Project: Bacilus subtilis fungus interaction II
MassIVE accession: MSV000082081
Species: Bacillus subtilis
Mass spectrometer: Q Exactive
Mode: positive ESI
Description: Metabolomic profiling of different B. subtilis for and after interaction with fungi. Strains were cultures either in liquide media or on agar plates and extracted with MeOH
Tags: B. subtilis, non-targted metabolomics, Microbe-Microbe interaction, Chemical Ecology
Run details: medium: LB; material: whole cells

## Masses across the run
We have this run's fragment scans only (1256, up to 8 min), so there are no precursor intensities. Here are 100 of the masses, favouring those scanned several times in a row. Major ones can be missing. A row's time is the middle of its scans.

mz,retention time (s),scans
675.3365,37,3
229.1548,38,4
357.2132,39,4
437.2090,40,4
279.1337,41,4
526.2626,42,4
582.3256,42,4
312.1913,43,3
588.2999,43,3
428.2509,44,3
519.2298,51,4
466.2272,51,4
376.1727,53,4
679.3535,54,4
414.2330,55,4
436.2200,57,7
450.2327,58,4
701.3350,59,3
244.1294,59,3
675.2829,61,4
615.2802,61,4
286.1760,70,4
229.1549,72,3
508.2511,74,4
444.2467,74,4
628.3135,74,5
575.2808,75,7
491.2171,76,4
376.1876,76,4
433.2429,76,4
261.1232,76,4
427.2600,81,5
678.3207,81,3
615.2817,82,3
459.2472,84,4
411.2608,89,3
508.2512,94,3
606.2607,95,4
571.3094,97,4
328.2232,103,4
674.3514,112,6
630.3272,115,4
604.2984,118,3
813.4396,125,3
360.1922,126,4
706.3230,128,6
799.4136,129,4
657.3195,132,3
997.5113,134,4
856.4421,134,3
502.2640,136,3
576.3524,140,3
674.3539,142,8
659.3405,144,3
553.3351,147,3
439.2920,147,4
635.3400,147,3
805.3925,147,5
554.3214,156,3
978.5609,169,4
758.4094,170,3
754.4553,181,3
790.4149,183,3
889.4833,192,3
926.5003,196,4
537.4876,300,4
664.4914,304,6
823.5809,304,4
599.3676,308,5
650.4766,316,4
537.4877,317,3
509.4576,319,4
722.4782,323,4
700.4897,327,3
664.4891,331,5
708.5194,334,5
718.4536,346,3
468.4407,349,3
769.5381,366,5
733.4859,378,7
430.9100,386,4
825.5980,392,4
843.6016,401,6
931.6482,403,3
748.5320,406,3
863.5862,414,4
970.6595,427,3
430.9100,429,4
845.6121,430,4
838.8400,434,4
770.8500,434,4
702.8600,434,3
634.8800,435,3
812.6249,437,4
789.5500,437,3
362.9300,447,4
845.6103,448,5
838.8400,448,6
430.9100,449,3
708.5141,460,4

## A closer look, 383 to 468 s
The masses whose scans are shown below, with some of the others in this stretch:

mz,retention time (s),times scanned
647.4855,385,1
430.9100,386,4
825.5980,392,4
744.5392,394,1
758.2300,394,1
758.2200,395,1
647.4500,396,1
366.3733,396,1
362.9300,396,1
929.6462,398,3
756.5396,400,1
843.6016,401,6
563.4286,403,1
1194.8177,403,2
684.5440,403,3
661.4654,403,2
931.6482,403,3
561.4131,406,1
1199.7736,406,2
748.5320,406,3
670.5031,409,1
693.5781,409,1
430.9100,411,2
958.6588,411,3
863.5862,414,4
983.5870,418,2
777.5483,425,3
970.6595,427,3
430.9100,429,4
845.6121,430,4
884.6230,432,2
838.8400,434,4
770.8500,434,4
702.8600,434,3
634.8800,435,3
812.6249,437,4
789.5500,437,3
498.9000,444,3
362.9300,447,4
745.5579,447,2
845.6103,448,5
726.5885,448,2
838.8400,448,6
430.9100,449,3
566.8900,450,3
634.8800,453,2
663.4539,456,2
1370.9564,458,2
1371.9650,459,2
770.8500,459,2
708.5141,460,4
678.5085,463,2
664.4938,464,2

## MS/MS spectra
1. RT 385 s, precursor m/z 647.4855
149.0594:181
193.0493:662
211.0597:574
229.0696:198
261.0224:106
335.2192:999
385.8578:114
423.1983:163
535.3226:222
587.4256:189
Tentative formulas, best first: C37H68NaO7+ 0.23.

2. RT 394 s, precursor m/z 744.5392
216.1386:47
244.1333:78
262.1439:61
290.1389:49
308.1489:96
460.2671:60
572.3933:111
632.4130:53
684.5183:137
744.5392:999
Mass differences fit C2H4O2 to 684.5183. Tentative formulas, best first: C44H74NO8+ 0.22; C37H79NO11P+ 0.11.

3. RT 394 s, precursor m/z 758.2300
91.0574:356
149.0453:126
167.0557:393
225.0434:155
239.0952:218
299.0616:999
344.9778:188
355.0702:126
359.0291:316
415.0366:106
Reads as siloxane background ion.

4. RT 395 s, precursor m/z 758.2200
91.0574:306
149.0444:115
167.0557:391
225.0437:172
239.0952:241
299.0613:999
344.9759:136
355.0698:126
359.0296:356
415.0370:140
Reads as siloxane background ion.

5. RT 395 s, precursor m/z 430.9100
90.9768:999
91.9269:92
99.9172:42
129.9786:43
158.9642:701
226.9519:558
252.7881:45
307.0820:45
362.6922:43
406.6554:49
Reads as salt cluster ion.

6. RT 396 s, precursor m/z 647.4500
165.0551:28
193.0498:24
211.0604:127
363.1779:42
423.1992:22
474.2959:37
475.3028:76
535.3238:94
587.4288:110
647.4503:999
Ion C36H64NaO8+, likely [M+Na]+ of C36H64O8; structure open.
Fragment ions: 647.4503 precursor; 587.4288 C34H60NaO6+ loss of C2H4O2; 535.3238 C28H48NaO8+; 475.3028 C26H44NaO6+; 474.2959 C26H43NaO6+•; 423.1992 C20H32NaO8+; 363.1779 C18H28NaO6+; 211.0604 C10H11O5+; 193.0498 C10H9O4+; 165.0551 C9H9O3+

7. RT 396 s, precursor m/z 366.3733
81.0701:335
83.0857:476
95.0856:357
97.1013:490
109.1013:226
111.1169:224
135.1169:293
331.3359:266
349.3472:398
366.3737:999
Ion C24H48NO+, likely [M+H]+ of C24H47NO; structure open.
Fragment ions: 366.3737 precursor; 349.3472 C24H45O+ loss of NH3; 331.3359 C24H43+ loss of H2O + NH3; 135.1169 C10H15+; 111.1169 C8H15+; 109.1013 C8H13+; 97.1013 C7H13+; 95.0856 C7H11+; 83.0857 C6H11+; 81.0701 C6H9+

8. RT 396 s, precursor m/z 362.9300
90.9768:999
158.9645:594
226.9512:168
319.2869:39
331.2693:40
Reads as salt cluster ion.

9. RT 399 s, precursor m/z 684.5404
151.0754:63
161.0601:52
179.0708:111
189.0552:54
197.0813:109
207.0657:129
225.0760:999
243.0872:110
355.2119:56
Ion C39H74NO8+, likely [M+NH4]+ of C39H70O8; structure open.
Fragment ions: 355.2119 C19H31O6+; 243.0872 C11H15O6+; 225.0760 C11H13O5+; 207.0657 C11H11O4+; 197.0813 C10H13O4+; 189.0552 C11H9O3+; 179.0708 C10H11O3+; 161.0601 C10H9O2+; 151.0754 C9H11O2+

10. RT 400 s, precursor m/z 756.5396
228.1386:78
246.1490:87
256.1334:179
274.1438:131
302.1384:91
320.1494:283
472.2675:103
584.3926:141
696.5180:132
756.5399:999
Mass differences fit C2H4O2 to 696.5180. Tentative formulas, best first: C38H79NO11P+ 0.14.

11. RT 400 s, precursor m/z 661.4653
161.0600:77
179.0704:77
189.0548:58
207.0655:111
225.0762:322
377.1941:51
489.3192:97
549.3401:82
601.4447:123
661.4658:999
Mass differences fit C2H4O2 to 601.4447. Tentative formulas, best first: C37H66NaO8+ 0.42; C39H65O8+ 0.13.

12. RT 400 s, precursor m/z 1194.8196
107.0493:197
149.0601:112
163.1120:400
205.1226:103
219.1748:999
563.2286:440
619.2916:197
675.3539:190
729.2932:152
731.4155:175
Likely Antioxidant 1010, CC(C)(C)c1cc(CCC(=O)OCC(COC(=O)CCc2cc(C(C)(C)C)c(O)c(C(C)(C)C)c2)(COC(=O)CCc2cc(C(C)(C)C)c(O)c(C(C)(C)C)c2)COC(=O)CCc2cc(C(C)(C)C)c(O)c(C(C)(C)C)c2)cc(C(C)(C)C)c1O (C73H108O12, [M+NH4]+).
Fragment ions: 731.4155 C44H59O9+; 729.2932 C41H45O12+; 675.3539 C40H51O9+; 219.1748 C15H23O+ (piece *Cc1cc(C(C)(C)C)c(O)c(C(C)(C)C)c1); 205.1226 C13H17O2+; 163.1120 C11H15O+; 149.0601 C9H9O2+; 107.0493 C7H7O+ hydroxybenzyl
Possible structures for C73H108O12 [M+NH4]+ (probability): Antioxidant 1010, CC(C)(C)c1cc(CCC(=O)OCC(COC(=O)CCc2cc(C(C)(C)C)c(O)c(C(C)(C)C)c2)(COC(=O)CCc2cc(C(C)(C)C)c(O)c(C(C)(C)C)c2)COC(=O)CCc2cc(C(C)(C)C)c(O)c(C(C)(C)C)c2)cc(C(C)(C)C)c1O 0.85; other 0.15

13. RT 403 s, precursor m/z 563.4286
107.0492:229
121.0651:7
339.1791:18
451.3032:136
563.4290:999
Tentative composition C32H60NaO6+.
Fragment ions: 563.4290 precursor; 451.3032 C24H44NaO6+; 339.1791 C16H28NaO6+; 107.0492 C7H7O+
Possible structures for C32H60O6 [M+Na]+ (probability): tris(2-ethylhexyl) pentane-1,3,5-tricarboxylate, CCCCC(CC)COC(=O)CCC(CCC(=O)OCC(CC)CCCC)C(=O)OCC(CC)CCCC 0.10; trioctyl pentane-1,1,1-tricarboxylate, CCCCCCCCOC(=O)C(CCCC)(C(=O)OCCCCCCCC)C(=O)OCCCCCCCC 0.03; other 0.87

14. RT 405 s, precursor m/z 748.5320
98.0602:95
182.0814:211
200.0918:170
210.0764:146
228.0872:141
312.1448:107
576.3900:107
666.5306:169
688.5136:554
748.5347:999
Tentative composition C41H75NNaO9+.
Fragment ions: 748.5347 precursor; 688.5136 C39H71NNaO7+ loss of C2H4O2; 576.3900 C31H55NNaO7+; 312.1448 C15H22NO6+; 228.0872 C10H14NO5+; 210.0764 C10H12NO4+; 200.0918 C9H14NO4+; 182.0814 C9H12NO3+; 98.0602 C5H8NO+

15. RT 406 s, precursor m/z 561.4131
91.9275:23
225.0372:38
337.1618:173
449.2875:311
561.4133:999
Tentative composition C32H58NaO6+. This scan alone may not settle the call.
Fragment ions: 561.4133 precursor; 449.2875 C24H42NaO6+; 337.1618 C16H26NaO6+; 225.0372 C8H10NaO6+
Possible structures for C32H58O6 [M+Na]+ (probability): trioctyl pent-3-ene-1,2,5-tricarboxylate, CCCCCCCCOC(=O)CC=CC(CC(=O)OCCCCCCCC)C(=O)OCCCCCCCC 0.20; other 0.80

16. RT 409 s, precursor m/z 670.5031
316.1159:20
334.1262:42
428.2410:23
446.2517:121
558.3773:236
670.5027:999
Tentative formulas, best first: C34H73NO9P+ 0.27.

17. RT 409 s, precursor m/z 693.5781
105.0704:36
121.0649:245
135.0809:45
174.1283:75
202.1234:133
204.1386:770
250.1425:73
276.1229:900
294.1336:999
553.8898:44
Fragments with one fitting formula: 174.1283 C12H16N+. Tentative formulas, best first: C41H77N2O6+ 0.18.

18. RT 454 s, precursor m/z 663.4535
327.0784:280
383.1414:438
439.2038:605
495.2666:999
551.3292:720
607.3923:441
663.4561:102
C42H63O4P, seen as [M+H]+. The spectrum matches Tris(2,4-di-tert-butylphenyl)phosphate, CC(C)(C)c1ccc(OP(=O)(Oc2ccc(C(C)(C)C)cc2C(C)(C)C)Oc2ccc(C(C)(C)C)cc2C(C)(C)C)c(C(C)(C)C)c1 (MSI level 2). A positional isomer or stereoisomer could give the same spectrum. Belongs to Organic acids and derivatives / Organic phosphoric acids and derivatives.
Fragment ions: 663.4561 precursor; 607.3923 C38H56O4P+ loss of C4H8; 551.3292 C34H48O4P+; 495.2666 C30H40O4P+; 439.2038 C26H32O4P+; 383.1414 C22H24O4P+

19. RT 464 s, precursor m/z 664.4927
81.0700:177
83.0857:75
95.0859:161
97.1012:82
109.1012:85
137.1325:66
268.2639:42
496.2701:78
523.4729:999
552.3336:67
PE 30:0, C35H70NO8P, [M+H]+; phosphatidylethanolamine by its class-specific fragments. Only the total of carbons and double bonds is known.
Fragment ions: 523.4729 C33H63O4+; 268.2639 C17H34NO+; 137.1325 C10H17+; 109.1012 C8H13+; 97.1012 C7H13+; 95.0859 C7H11+; 83.0857 C6H11+; 81.0700 C6H9+

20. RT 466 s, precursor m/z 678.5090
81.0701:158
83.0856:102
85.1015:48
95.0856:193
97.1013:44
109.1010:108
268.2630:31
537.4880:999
phosphatidylethanolamine; PE 31:0; C36H72NO8P; [M+H]+.
Fragment ions: 537.4880 C34H65O4+; 109.1010 C8H13+; 97.1013 C7H13+; 95.0856 C7H11+; 85.1015 C6H13+; 83.0856 C6H11+; 81.0701 C6H9+

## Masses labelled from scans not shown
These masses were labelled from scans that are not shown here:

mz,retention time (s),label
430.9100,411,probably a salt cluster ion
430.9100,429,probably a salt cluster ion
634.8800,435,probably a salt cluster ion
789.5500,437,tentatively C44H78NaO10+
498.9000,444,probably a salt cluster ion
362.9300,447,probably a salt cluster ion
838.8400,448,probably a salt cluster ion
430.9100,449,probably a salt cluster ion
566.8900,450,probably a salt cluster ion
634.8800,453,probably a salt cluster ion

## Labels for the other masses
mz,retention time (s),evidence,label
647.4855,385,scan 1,unknown
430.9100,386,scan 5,probably a salt cluster ion
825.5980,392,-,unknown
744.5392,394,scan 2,unknown
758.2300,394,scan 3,probably a siloxane background ion
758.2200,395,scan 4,probably a siloxane background ion
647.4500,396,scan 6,probably C36H64O8 [M+Na]+
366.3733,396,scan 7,probably C24H47NO [M+H]+
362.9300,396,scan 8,probably a salt cluster ion
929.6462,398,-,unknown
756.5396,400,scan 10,unknown
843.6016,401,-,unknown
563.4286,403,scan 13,tentatively C32H60NaO6+
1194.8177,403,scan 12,"likely Antioxidant 1010, C73H108O12 [M+NH4]+, usually a lab contaminant"
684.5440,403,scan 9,probably C39H70O8 [M+NH4]+
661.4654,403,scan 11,unknown
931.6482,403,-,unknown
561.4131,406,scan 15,tentatively C32H58NaO6+
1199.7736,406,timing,"probably [M+Na]+ of the molecule that gives 1194.8177 (likely Antioxidant 1010), usually a lab contaminant"
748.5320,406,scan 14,tentatively C41H75NNaO9+
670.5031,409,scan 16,unknown
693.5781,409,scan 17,unknown
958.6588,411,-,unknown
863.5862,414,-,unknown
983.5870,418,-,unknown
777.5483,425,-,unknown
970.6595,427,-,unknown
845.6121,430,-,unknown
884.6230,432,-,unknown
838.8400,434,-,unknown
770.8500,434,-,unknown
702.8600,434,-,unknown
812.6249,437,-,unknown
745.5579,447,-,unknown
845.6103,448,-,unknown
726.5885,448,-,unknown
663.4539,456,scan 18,"putatively Tris(2,4-di-tert-butylphenyl)phosphate, C42H63O4P [M+H]+, usually a lab contaminant"
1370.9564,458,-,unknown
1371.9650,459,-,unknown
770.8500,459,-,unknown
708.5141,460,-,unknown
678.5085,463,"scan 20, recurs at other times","PE 31:0, C36H72NO8P [M+H]+ (perhaps background, or a peak's tail)"
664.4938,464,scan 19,"PE 30:0, C35H70NO8P [M+H]+"

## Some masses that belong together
- At 403 s, 2 masses probably come from one molecule, likely Antioxidant 1010 (C73H108O12), usually a lab contaminant: 1194.8177 [M+NH4]+ and 1199.7736 [M+Na]+.